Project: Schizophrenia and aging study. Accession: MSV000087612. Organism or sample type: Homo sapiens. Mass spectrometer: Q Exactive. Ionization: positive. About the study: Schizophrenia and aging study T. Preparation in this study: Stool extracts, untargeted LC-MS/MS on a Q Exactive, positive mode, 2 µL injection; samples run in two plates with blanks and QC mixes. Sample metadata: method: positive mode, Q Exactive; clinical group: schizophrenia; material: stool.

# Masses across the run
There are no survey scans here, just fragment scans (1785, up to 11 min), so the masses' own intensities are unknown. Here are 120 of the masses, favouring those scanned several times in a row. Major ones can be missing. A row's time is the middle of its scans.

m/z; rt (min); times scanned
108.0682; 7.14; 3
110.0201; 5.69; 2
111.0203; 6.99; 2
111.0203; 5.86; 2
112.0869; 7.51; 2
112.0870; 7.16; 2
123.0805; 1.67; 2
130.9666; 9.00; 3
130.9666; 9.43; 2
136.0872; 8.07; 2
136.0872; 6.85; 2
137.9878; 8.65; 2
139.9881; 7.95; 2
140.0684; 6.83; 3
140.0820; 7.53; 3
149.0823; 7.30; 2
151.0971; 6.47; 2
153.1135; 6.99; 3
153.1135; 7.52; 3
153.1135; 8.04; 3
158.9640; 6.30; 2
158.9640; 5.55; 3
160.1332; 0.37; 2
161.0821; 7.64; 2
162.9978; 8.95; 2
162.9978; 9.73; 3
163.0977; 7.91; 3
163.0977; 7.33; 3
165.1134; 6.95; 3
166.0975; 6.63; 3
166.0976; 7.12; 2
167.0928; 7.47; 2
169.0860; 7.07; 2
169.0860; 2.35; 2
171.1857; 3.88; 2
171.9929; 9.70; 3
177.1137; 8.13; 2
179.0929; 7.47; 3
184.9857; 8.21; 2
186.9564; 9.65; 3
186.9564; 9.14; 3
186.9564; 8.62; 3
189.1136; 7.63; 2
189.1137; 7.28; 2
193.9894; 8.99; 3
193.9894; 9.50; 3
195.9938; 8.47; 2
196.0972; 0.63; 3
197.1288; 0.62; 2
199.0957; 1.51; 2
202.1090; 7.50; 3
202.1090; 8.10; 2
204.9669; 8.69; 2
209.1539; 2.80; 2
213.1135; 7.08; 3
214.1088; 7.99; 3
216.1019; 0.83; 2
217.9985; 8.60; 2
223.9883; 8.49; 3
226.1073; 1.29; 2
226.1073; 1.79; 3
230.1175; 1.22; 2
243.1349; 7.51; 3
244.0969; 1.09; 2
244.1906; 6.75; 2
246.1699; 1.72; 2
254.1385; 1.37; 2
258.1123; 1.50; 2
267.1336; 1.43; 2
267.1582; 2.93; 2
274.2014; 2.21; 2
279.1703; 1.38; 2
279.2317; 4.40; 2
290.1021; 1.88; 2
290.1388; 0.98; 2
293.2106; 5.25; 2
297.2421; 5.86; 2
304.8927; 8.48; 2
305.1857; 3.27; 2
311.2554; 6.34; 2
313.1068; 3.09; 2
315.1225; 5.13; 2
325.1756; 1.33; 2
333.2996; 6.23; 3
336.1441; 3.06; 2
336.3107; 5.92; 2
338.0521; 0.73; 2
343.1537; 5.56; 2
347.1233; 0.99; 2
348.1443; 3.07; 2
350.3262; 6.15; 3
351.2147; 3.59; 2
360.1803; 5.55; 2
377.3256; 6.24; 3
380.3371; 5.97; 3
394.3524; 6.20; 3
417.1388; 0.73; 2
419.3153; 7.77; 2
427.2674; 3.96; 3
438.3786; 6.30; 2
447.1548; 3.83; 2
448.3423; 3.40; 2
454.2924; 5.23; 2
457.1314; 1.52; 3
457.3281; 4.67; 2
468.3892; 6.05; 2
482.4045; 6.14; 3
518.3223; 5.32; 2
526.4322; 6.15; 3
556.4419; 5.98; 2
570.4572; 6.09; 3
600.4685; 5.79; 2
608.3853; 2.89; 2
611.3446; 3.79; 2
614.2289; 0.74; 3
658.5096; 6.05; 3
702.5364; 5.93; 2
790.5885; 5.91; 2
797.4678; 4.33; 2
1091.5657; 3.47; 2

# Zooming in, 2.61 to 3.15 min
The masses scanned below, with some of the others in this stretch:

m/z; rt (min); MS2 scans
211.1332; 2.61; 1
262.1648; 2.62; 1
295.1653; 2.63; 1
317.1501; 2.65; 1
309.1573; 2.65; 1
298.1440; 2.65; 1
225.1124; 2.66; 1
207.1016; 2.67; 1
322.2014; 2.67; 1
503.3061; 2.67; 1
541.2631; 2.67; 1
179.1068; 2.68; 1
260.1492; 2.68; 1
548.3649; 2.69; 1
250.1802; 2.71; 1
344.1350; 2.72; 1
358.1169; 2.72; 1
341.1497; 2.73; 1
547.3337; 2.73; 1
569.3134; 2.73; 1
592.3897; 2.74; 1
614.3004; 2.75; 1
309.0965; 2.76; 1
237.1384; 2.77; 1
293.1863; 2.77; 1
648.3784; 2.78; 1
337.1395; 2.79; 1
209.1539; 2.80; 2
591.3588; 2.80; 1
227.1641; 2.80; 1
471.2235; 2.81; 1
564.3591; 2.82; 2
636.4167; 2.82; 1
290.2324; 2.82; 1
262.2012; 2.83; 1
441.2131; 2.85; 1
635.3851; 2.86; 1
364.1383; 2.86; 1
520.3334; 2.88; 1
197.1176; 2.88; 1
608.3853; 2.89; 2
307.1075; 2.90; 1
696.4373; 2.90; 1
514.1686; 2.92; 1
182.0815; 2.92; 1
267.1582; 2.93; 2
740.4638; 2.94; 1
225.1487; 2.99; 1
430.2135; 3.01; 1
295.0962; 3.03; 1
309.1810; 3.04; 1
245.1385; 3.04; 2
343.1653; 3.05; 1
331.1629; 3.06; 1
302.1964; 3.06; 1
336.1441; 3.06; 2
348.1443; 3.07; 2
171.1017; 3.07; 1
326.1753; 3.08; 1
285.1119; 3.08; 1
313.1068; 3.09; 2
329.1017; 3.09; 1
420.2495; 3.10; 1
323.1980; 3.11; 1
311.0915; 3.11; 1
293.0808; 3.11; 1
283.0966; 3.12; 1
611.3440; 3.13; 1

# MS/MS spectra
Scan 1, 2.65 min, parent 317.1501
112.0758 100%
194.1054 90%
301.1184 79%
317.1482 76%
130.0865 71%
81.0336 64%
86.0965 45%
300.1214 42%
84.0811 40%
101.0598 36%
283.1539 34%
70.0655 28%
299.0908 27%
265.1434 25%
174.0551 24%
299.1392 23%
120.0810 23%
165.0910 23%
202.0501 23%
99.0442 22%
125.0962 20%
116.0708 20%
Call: C17H21N2O4+ fits the precursor's mass; [M+H]+ of C17H20N2O4. Structure not assigned.
Annotated peaks:
317.1482: C17H21N2O4+ (precursor)
301.1184: C16H17N2O4+ (loss of CH4)
299.1392: C17H19N2O3+ (loss of H2O)
202.0501: C11H8NO3+
194.1054: C10H14N2O2+•
174.0551: C10H8NO2+
165.0910: C10H13O2+
130.0865: C6H12NO2+
125.0962: C8H13O+
120.0810: C8H10N+
116.0708: C5H10NO2+
112.0758: C6H10NO+
101.0598: C5H9O2+
99.0442: C5H7O2+
86.0965: C5H12N+
84.0811: C5H10N+
81.0336: C5H5O+
70.0655: C4H8N+

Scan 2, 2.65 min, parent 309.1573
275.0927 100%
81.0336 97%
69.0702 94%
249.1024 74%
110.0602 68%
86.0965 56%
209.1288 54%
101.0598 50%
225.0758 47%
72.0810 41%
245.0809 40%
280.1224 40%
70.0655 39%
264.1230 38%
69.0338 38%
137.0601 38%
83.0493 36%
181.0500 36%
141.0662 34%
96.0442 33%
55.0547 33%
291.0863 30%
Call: Small ions: 141.0662 C6H9N2O2+, 137.0601 C8H9O2+, 110.0602 C6H8NO+, 101.0598 C5H9O2+, 96.0442 C5H6NO+, 86.0965 C5H12N+, 83.0493 C5H7O+, 81.0336 C5H5O+, 72.0810 C4H10N+, 70.0655 C4H8N+, 69.0702 C5H9+, 69.0338 C4H5O+, 55.0547 C4H7+. Commonly read as 86.0965 (leucine or isoleucine immonium), 70.0655 (proline immonium), though other structures fit. Formula: undetermined. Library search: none.

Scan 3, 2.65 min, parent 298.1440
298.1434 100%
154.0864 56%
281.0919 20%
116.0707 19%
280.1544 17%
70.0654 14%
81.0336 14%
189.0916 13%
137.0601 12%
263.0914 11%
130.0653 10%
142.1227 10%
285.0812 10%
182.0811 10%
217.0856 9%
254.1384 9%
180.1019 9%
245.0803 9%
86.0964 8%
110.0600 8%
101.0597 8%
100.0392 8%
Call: Small ions: 154.0864 C8H12NO2+, 142.1227 C8H16NO+, 137.0601 C8H9O2+, 130.0653 C9H8N+, 116.0707 C5H10NO2+, 110.0600 C6H8NO+, 101.0597 C5H9O2+, 100.0392 C4H6NO2+, 86.0964 C5H12N+, 81.0336 C5H5O+, 70.0654 C4H8N+. Commonly read as 130.0653 (indole methylene), 86.0964 (leucine or isoleucine immonium), 70.0654 (proline immonium), though other structures fit. Formula: undetermined. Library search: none.

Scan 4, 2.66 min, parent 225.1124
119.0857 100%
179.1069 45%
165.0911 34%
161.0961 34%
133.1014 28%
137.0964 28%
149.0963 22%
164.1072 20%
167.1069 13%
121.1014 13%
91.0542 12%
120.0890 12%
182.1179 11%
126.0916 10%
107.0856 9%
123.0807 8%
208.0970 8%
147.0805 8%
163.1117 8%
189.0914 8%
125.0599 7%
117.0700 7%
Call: Composition C12H17O4+; not identified further. (p = 1.00).
Annotated peaks:
189.0914: C12H13O2+ (loss of 2 H2O)
179.1069: C11H15O2+ (loss of CH2O2)
167.1069: C10H15O2+ (loss of C2H2O2)
165.0911: C10H13O2+ (loss of C2H4O2)
163.1117: C11H15O+ (loss of CH2O3)
161.0961: C11H13O+ (loss of CH2O2 + H2O)
149.0963: C10H13O+ (loss of C2H4O3)
147.0805: C10H11O+ (loss of C2H6O3)
137.0964: C9H13O+ (loss of C3H4O3)
133.1014: C10H13+ (loss of C2H4O4)
125.0599: C7H9O2+
123.0807: C8H11O+
121.1014: C9H13+
119.0857: C9H11+
117.0700: C9H9+
107.0856: C8H11+
91.0542: C7H7+

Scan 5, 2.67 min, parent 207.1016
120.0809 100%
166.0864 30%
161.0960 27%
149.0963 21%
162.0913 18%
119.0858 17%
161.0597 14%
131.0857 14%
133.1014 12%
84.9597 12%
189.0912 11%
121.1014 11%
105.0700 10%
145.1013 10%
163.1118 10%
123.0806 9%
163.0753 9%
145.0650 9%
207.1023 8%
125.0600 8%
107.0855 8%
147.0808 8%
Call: Precursor loses H2O to 189.0912, CH2O2 to 161.0960, C2H6O to 161.0597, C2H2O3 to 133.1014. Small ions: 163.1118 C11H15O+, 149.0963 C10H13O+, 145.1013 C11H13+, 133.1014 C10H13+, 131.0857 C10H11+, 125.0600 C7H9O2+, 123.0806 C8H11O+, 121.1014 C9H13+, 119.0858 C9H11+, 107.0855 C8H11+, 105.0700 C8H9+. Formula: undetermined. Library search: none.

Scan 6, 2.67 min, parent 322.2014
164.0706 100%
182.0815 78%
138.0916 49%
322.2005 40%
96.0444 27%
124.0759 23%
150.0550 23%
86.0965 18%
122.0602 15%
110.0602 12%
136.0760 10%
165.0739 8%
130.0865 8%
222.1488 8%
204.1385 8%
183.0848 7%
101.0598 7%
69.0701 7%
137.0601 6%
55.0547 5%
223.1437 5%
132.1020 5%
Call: Composition C18H28NO4+; not identified further. (p = 0.98).
Annotated peaks:
322.2005: C18H28NO4+ (precursor)
222.1488: C13H20NO2+
204.1385: C13H18NO+
182.0815: C9H12NO3+
164.0706: C9H10NO2+
150.0550: C8H8NO2+
138.0916: C8H12NO+
137.0601: C8H9O2+
136.0760: C8H10NO+
132.1020: C6H14NO2+
130.0865: C6H12NO2+
124.0759: C7H10NO+
122.0602: C7H8NO+
110.0602: C6H8NO+
101.0598: C5H9O2+
96.0444: C5H6NO+
86.0965: C5H12N+
69.0701: C5H9+
55.0547: C4H7+

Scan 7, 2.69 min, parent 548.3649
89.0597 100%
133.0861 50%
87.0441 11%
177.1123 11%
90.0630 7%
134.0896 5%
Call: Likely formula C24H50O12 ([M+NH4]+, ion C24H54NO12+). (p = 0.93). Class: Organooxygen compounds.
Possible structures for C24H50O12 [M+NH4]+ (probability):
CCOCCOCCOCCOCCOCCOCCOCCOCCOCCOCCOCCO (in silico), p=0.13
other, p=0.87
Annotated peaks:
177.1123: C8H17O4+
133.0861: C6H13O3+
89.0597: C4H9O2+
87.0441: C4H7O2+

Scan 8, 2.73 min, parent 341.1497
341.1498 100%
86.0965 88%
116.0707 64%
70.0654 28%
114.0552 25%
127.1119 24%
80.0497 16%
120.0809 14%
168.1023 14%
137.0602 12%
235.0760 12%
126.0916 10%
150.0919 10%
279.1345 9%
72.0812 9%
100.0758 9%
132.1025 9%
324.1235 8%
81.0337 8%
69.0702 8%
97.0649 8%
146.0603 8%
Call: Tentative composition C19H21N2O4+. (p = 0.76).
Annotated peaks:
341.1498: C19H21N2O4+ (precursor)
324.1235: C19H18NO4+ (loss of NH3)
235.0760: C16H11O2+
168.1023: C9H14NO2+
150.0919: C9H12NO+
146.0603: C9H8NO+
137.0602: C8H9O2+
132.1025: C6H14NO2+
127.1119: C8H15O+
126.0916: C7H12NO+
120.0809: C8H10N+
116.0707: C5H10NO2+
114.0552: C5H8NO2+
100.0758: C5H10NO+
97.0649: C6H9O+
86.0965: C5H12N+
81.0337: C5H5O+
80.0497: C5H6N+
72.0812: C4H10N+
70.0654: C4H8N+
69.0702: C5H9+

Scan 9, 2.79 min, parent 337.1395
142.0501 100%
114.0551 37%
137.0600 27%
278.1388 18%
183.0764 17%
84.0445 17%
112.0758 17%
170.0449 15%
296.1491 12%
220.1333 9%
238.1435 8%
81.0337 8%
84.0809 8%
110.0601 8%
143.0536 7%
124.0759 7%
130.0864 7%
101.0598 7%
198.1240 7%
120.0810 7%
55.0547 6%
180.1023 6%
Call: Tentative composition C16H21N2O6+. This ion alone may not settle the call. (p = 0.62).
Annotated peaks:
278.1388: C15H20NO4+ (loss of CHNO2)
238.1435: C13H20NO3+ (loss of C3HNO3)
220.1333: C13H18NO2+
183.0764: C8H11N2O3+
180.1023: C10H14NO2+
170.0449: C7H8NO4+
142.0501: C6H8NO3+
137.0600: C8H9O2+
130.0864: C6H12NO2+
124.0759: C7H10NO+
120.0810: C8H10N+
114.0551: C5H8NO2+
112.0758: C6H10NO+
110.0601: C6H8NO+
101.0598: C5H9O2+
84.0809: C5H10N+
84.0445: C4H6NO+
81.0337: C5H5O+
55.0547: C4H7+

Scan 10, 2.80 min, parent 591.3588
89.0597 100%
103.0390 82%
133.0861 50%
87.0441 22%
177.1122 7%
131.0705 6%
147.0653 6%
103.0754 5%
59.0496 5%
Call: C26H54O14, [M+H]+: HO-PEG13-OH or an isomer (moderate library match). OCCOCCOCCOCCOCCOCCOCCOCCOCCOCCOCCOCCOCCO.
Annotated peaks:
177.1122: C8H17O4+
133.0861: C6H13O3+
131.0705: C6H11O3+
89.0597: C4H9O2+
87.0441: C4H7O2+

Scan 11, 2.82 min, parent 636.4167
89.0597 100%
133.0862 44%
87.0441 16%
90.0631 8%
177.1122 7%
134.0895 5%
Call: Likely formula C28H58O14 ([M+NH4]+, ion C28H62NO14+). (p = 0.93). Class: Organooxygen compounds.
Possible structures for C28H58O14 [M+NH4]+ (probability):
CCOCCOCCOCCOCCOCCOCCOCCOCCOCCOCCOCCOCCOCCO, p=0.19
OCCOCCOCCOCCOCCOCCOCCCCOCCOCCOCCOCCOCCOCCO (in silico), p=0.13
other, p=0.68
Annotated peaks:
177.1122: C8H17O4+
133.0862: C6H13O3+
89.0597: C4H9O2+
87.0441: C4H7O2+

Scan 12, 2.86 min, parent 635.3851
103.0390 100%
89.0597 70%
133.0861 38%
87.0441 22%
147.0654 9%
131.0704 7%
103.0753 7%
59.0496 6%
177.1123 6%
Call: Likely HO-PEG14-OH, OCCOCCOCCOCCOCCOCCOCCOCCOCCOCCOCCOCCOCCOCCO (C28H58O15, [M+H]+). (p = 0.75). Class: Organooxygen compounds.
Possible structures for C28H58O15 [M+H]+ (probability):
HO-PEG14-OH, OCCOCCOCCOCCOCCOCCOCCOCCOCCOCCOCCOCCOCCOCCO, p=0.75
other, p=0.25
Annotated peaks:
177.1123: C8H17O4+ (piece *CCOCCOCCOCCO)
147.0654: C6H11O4+
133.0861: C6H13O3+ (piece *CCOCCOCCO)
131.0704: C6H11O3+
103.0753: C5H11O2+
103.0390: C4H7O3+
89.0597: C4H9O2+ (piece *CCOCCO)
87.0441: C4H7O2+
59.0496: C3H7O+

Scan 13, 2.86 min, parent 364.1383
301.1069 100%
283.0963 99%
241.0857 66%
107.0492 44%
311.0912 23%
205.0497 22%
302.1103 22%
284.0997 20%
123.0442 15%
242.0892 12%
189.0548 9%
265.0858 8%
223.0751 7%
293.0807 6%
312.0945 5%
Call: Likely formula C18H18O7 ([M+NH4]+, ion C18H22NO7+). (p = 0.99).
Annotated peaks:
311.0912: C18H15O5+ (loss of 2 H2O + NH3)
301.1069: C17H17O5+ (loss of CH5NO2)
293.0807: C18H13O4+
283.0963: C17H15O4+
265.0858: C17H13O3+
241.0857: C15H13O3+
223.0751: C15H11O2+
205.0497: C11H9O4+
189.0548: C11H9O3+
123.0442: C7H7O2+
107.0492: C7H7O+

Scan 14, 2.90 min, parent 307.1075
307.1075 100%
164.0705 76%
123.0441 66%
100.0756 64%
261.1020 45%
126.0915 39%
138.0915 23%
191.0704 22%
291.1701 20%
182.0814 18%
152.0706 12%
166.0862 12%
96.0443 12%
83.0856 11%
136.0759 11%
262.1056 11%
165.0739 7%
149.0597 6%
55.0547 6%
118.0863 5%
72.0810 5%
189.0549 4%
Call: Tentative composition C18H15N2O3+. (p = 0.59).
Annotated peaks:
307.1075: C18H15N2O3+ (precursor)
261.1020: C17H13N2O+ (loss of CH2O2)
191.0704: C11H11O3+
189.0549: C11H9O3+
164.0705: C9H10NO2+
152.0706: C8H10NO2+
149.0597: C9H9O2+
136.0759: C8H10NO+
123.0441: C7H7O2+
96.0443: C5H6NO+
55.0547: C4H7+

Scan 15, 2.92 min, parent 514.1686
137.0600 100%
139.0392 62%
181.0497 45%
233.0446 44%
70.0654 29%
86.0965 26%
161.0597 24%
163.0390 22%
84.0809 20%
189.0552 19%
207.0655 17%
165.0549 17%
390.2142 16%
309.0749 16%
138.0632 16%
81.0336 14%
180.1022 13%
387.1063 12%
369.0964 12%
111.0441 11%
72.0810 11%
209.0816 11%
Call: Small ions: 139.0392 C7H7O3+, 137.0600 C8H9O2+, 111.0441 C6H7O2+, 86.0965 C5H12N+, 84.0809 C5H10N+, 81.0336 C5H5O+, 72.0810 C4H10N+, 70.0654 C4H8N+. Commonly read as 86.0965 (leucine or isoleucine immonium), 84.0809 (lysine or pipecolate immonium), 70.0654 (proline immonium), though other structures fit. Tentative formulas, best first: C24H29NNaO10+ 0.14; C26H28NO10+ 0.09. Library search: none.

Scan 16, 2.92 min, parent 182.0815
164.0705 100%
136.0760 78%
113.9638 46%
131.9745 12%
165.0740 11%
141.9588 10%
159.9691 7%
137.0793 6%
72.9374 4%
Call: Likely formula C9H11NO3 ([M+H]+, ion C9H12NO3+). (p = 0.90).
Annotated peaks:
164.0705: C9H10NO2+ (loss of H2O)
136.0760: C8H10NO+ (loss of CH2O2)

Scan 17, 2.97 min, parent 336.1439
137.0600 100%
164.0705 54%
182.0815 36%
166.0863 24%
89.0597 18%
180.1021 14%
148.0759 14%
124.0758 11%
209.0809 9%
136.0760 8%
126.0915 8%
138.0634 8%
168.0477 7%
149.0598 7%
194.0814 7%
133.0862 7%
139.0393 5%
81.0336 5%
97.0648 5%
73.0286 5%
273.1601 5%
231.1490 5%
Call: Composition C17H22NO6+; not identified further. (p = 1.00).
Annotated peaks:
209.0809: C11H13O4+
194.0814: C10H12NO3+
182.0815: C9H12NO3+
180.1021: C10H14NO2+
166.0863: C9H12NO2+
164.0705: C9H10NO2+
149.0598: C9H9O2+
148.0759: C9H10NO+
139.0393: C7H7O3+
137.0600: C8H9O2+
136.0760: C8H10NO+
133.0862: C6H13O3+
126.0915: C7H12NO+
124.0758: C7H10NO+
97.0648: C6H9O+
89.0597: C4H9O2+
81.0336: C5H5O+
73.0286: C3H5O2+

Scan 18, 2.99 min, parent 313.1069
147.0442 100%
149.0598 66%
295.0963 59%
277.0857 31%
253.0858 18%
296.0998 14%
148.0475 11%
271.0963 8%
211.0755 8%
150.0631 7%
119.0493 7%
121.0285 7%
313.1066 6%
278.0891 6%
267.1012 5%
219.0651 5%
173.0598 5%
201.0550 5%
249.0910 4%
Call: Composition C18H17O5+; not identified further. (p = 1.00).
Annotated peaks:
313.1066: C18H17O5+ (precursor)
295.0963: C18H15O4+ (loss of H2O)
277.0857: C18H13O3+ (loss of 2 H2O)
271.0963: C16H15O4+ (loss of C2H2O)
267.1012: C17H15O3+ (loss of CH2O2)
253.0858: C16H13O3+ (loss of C2H4O2)
249.0910: C17H13O2+ (loss of CH2O2 + H2O)
219.0651: C12H11O4+ (loss of C6H6O)
211.0755: C14H11O2+
201.0550: C12H9O3+
173.0598: C11H9O2+
149.0598: C9H9O2+
147.0442: C9H7O2+
121.0285: C7H5O2+
119.0493: C8H7O+

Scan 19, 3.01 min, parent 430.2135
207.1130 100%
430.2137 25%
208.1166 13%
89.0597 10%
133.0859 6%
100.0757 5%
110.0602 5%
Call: Small ions: 133.0859 C6H13O3+, 89.0597 C4H9O2+. Tentative formulas, best first: C23H29FN3O4+ 0.10. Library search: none.

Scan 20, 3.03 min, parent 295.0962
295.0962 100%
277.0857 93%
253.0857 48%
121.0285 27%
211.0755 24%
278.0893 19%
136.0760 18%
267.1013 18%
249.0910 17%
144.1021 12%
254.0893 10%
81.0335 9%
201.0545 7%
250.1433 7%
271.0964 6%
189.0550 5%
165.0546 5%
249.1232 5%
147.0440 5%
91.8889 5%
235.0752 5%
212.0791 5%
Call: Composition C18H15O4+; not identified further. (p = 1.00).
Annotated peaks:
295.0962: C18H15O4+ (precursor)
277.0857: C18H13O3+ (loss of H2O)
267.1013: C17H15O3+ (loss of CO)
253.0857: C16H13O3+ (loss of C2H2O)
249.0910: C17H13O2+ (loss of CH2O2)
235.0752: C16H11O2+ (loss of C2H4O2)
211.0755: C14H11O2+ (loss of C4H4O2)
201.0545: C12H9O3+ (loss of C6H6O)
189.0550: C11H9O3+
165.0546: C9H9O3+
147.0440: C9H7O2+
121.0285: C7H5O2+
81.0335: C5H5O+

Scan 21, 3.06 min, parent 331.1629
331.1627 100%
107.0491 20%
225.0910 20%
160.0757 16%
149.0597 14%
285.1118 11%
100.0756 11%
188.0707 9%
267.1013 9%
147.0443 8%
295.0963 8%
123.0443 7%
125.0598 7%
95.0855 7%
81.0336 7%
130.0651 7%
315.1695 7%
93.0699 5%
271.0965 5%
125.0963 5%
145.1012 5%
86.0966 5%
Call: Small ions: 145.1012 C11H13+, 130.0651 C9H8N+, 125.0963 C8H13O+, 125.0598 C7H9O2+, 123.0443 C7H7O2+, 107.0491 C7H7O+, 100.0756 C5H10NO+, 95.0855 C7H11+, 93.0699 C7H9+, 86.0966 C5H12N+, 81.0336 C5H5O+. Commonly read as 130.0651 (indole methylene), 86.0966 (leucine or isoleucine immonium), though other structures fit. Tentative formulas, best first: C16H24N2NaO4+ 0.09. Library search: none.

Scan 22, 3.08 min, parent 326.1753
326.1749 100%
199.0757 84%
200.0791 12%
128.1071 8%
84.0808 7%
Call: Composition C20H24NO3+; not identified further. (p = 0.99). Class: Benzene and substituted derivatives.
Annotated peaks:
326.1749: C20H24NO3+ (precursor)
199.0757: C13H11O2+
128.1071: C7H14NO+
84.0808: C5H10N+

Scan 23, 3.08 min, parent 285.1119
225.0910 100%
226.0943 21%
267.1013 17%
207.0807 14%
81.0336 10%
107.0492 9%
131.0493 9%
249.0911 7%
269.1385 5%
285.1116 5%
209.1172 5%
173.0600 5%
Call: Composition C17H17O4+; not identified further. (p = 1.00).
Annotated peaks:
285.1116: C17H17O4+ (precursor)
267.1013: C17H15O3+ (loss of H2O)
249.0911: C17H13O2+ (loss of 2 H2O)
225.0910: C15H13O2+ (loss of C2H4O2)
207.0807: C15H11O+ (loss of C2H6O3)
173.0600: C11H9O2+
131.0493: C9H7O+
107.0492: C7H7O+
81.0336: C5H5O+

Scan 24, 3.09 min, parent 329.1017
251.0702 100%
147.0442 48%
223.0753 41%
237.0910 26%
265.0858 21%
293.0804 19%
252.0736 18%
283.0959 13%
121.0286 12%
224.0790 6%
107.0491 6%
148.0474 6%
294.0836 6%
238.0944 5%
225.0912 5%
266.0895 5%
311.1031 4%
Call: Composition C18H17O6+; not identified further. (p = 1.00).
Annotated peaks:
293.0804: C18H13O4+ (loss of 2 H2O)
283.0959: C17H15O4+ (loss of CH2O2)
265.0858: C17H13O3+ (loss of CH2O2 + H2O)
251.0702: C16H11O3+ (loss of C2H6O3)
237.0910: C16H13O2+ (loss of C2H4O4)
225.0912: C15H13O2+
223.0753: C15H11O2+
147.0442: C9H7O2+
121.0286: C7H5O2+
107.0491: C7H7O+

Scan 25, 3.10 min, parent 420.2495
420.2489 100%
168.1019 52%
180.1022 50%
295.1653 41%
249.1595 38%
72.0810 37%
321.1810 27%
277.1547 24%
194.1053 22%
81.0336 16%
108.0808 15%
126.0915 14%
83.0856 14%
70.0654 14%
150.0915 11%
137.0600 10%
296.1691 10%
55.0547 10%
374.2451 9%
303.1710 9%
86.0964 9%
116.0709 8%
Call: Composition C22H34N3O5+; not identified further. (p = 0.98).
Annotated peaks:
420.2489: C22H34N3O5+ (precursor)
374.2451: C21H32N3O3+ (loss of CH2O2)
321.1810: C17H25N2O4+ (loss of C5H9NO)
303.1710: C17H23N2O3+
295.1653: C15H23N2O4+
277.1547: C15H21N2O3+
249.1595: C14H21N2O2+
194.1053: C10H14N2O2+•
180.1022: C10H14NO2+
168.1019: C9H14NO2+
150.0915: C9H12NO+
137.0600: C8H9O2+
126.0915: C7H12NO+
116.0709: C5H10NO2+
108.0808: C7H10N+
86.0964: C5H12N+
83.0856: C6H11+
81.0336: C5H5O+
72.0810: C4H10N+
70.0654: C4H8N+
55.0547: C4H7+

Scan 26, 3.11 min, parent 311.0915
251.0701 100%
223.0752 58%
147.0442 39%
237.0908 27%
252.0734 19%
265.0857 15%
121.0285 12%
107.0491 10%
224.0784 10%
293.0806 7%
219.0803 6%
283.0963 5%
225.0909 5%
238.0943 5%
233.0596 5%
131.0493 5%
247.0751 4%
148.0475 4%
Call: Likely formula C18H14O5 ([M+H]+, ion C18H15O5+). (p = 0.84).
Annotated peaks:
293.0806: C18H13O4+ (loss of H2O)
283.0963: C17H15O4+ (loss of CO)
265.0857: C17H13O3+ (loss of CH2O2)
251.0701: C16H11O3+ (loss of C2H4O2)
247.0751: C17H11O2+ (loss of CH2O2 + H2O)
237.0908: C16H13O2+ (loss of C2H2O3)
233.0596: C16H9O2+ (loss of C2H6O3)
225.0909: C15H13O2+ (loss of C3H2O3)
223.0752: C15H11O2+ (loss of C3H4O3)
219.0803: C16H11O+ (loss of C2H4O4)
147.0442: C9H7O2+
131.0493: C9H7O+
121.0285: C7H5O2+
107.0491: C7H7O+

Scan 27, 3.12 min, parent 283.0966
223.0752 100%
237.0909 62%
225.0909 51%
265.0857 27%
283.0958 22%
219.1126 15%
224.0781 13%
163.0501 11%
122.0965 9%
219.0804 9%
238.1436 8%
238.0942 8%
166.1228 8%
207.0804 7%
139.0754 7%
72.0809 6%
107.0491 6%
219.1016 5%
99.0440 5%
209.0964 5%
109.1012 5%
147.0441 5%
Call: Precursor ion composition C17H15O4+; no structure assigned.
Annotated peaks:
283.0958: C17H15O4+ (precursor)
265.0857: C17H13O3+ (loss of H2O)
237.0909: C16H13O2+ (loss of CH2O2)
225.0909: C15H13O2+ (loss of C2H2O2)
223.0752: C15H11O2+ (loss of C2H4O2)
219.0804: C16H11O+ (loss of CH2O2 + H2O)
209.0964: C15H13O+ (loss of C2H2O3)
207.0804: C15H11O+ (loss of C2H4O3)
147.0441: C9H7O2+
107.0491: C7H7O+
99.0440: C5H7O2+

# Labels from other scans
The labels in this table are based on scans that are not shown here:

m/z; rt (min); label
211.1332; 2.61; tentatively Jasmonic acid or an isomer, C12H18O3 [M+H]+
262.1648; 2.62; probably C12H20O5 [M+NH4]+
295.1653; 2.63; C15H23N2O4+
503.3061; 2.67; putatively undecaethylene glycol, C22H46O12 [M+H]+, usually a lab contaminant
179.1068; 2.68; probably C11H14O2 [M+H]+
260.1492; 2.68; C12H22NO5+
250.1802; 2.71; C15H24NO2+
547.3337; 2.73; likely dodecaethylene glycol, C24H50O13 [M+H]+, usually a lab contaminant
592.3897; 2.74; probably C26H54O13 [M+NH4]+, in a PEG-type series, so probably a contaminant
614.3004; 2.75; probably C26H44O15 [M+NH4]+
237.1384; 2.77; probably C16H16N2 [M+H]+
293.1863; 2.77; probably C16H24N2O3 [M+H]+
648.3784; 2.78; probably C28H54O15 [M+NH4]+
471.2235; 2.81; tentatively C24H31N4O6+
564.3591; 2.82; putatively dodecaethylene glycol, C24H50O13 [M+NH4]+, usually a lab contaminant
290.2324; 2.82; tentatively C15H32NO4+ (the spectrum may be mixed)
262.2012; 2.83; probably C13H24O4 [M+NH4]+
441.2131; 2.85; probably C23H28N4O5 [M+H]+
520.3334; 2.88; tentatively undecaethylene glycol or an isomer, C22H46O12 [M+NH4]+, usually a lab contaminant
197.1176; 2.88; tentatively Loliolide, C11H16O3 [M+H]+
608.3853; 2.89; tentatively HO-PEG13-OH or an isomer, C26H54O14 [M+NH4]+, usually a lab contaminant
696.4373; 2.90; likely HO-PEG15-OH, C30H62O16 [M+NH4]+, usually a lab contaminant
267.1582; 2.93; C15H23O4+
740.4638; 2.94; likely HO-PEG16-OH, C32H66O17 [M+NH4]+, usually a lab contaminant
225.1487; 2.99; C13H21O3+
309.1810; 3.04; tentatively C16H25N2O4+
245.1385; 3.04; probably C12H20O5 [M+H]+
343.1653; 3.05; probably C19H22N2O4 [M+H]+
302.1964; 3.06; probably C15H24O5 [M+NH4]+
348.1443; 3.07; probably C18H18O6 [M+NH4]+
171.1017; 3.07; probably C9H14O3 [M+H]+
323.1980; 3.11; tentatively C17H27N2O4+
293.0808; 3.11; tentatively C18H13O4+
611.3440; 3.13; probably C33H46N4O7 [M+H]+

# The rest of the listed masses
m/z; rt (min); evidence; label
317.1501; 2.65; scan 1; probably C17H20N2O4 [M+H]+
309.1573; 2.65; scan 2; unassigned
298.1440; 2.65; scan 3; unassigned
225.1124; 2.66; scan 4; C12H17O4+
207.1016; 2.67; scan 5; unassigned
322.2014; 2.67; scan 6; C18H28NO4+
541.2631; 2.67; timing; probably [M+K]+ of the molecule that gives 503.3061 (putatively undecaethylene glycol), usually a lab contaminant
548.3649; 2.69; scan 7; probably C24H50O12 [M+NH4]+, in a PEG-type series, so probably a contaminant
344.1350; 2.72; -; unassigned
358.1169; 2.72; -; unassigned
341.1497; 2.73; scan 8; tentatively C19H21N2O4+
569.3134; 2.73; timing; probably [M+Na]+ of the molecule that gives 547.3337 (likely dodecaethylene glycol), usually a lab contaminant
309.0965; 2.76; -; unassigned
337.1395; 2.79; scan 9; tentatively C16H21N2O6+
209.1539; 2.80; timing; probably [M+H-2H2O]+ of the molecule that gives 262.2012 (C13H24O4)
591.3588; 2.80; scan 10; tentatively HO-PEG13-OH or an isomer, C26H54O14 [M+H]+, usually a lab contaminant
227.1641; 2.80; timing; probably [M+H-H2O]+ of the molecule that gives 262.2012 (C13H24O4)
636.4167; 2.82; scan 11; probably C28H58O14 [M+NH4]+, in a PEG-type series, so probably a contaminant
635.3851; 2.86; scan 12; likely HO-PEG14-OH, C28H58O15 [M+H]+, usually a lab contaminant
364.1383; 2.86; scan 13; probably C18H18O7 [M+NH4]+
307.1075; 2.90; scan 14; tentatively C18H15N2O3+
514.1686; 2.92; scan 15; unassigned
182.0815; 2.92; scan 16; probably C9H11NO3 [M+H]+
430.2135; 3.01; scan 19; unassigned
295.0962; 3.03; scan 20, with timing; probably [M+H-2H2O]+ of the molecule that gives 348.1443 (C18H18O6)
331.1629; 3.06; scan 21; unassigned
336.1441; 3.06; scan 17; C17H22NO6+
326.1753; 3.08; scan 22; C20H24NO3+
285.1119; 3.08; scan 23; C17H17O4+
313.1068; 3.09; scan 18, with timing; probably [M+H-H2O]+ of the molecule that gives 348.1443 (C18H18O6)
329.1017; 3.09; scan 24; C18H17O6+
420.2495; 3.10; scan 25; C22H34N3O5+
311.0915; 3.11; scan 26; probably C18H14O5 [M+H]+
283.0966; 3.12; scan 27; C17H15O4+

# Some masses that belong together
- At 2.67 min, 2 masses probably come from one molecule, putatively undecaethylene glycol (C22H46O12), usually a lab contaminant: 503.3061 [M+H]+ and 541.2631 [M+K]+.
- At 2.73 min, 2 masses probably come from one molecule, likely dodecaethylene glycol (C24H50O13), usually a lab contaminant: 547.3337 [M+H]+ and 569.3134 [M+Na]+.
- At 2.83 min, 3 masses probably come from one molecule, C13H24O4: 262.2012 [M+NH4]+, 227.1641 [M+H-H2O]+ and 209.1539 [M+H-2H2O]+.
- At 3.07 min, 3 masses probably come from one molecule, C18H18O6: 348.1443 [M+NH4]+, 313.1068 [M+H-H2O]+ and 295.0962 [M+H-2H2O]+.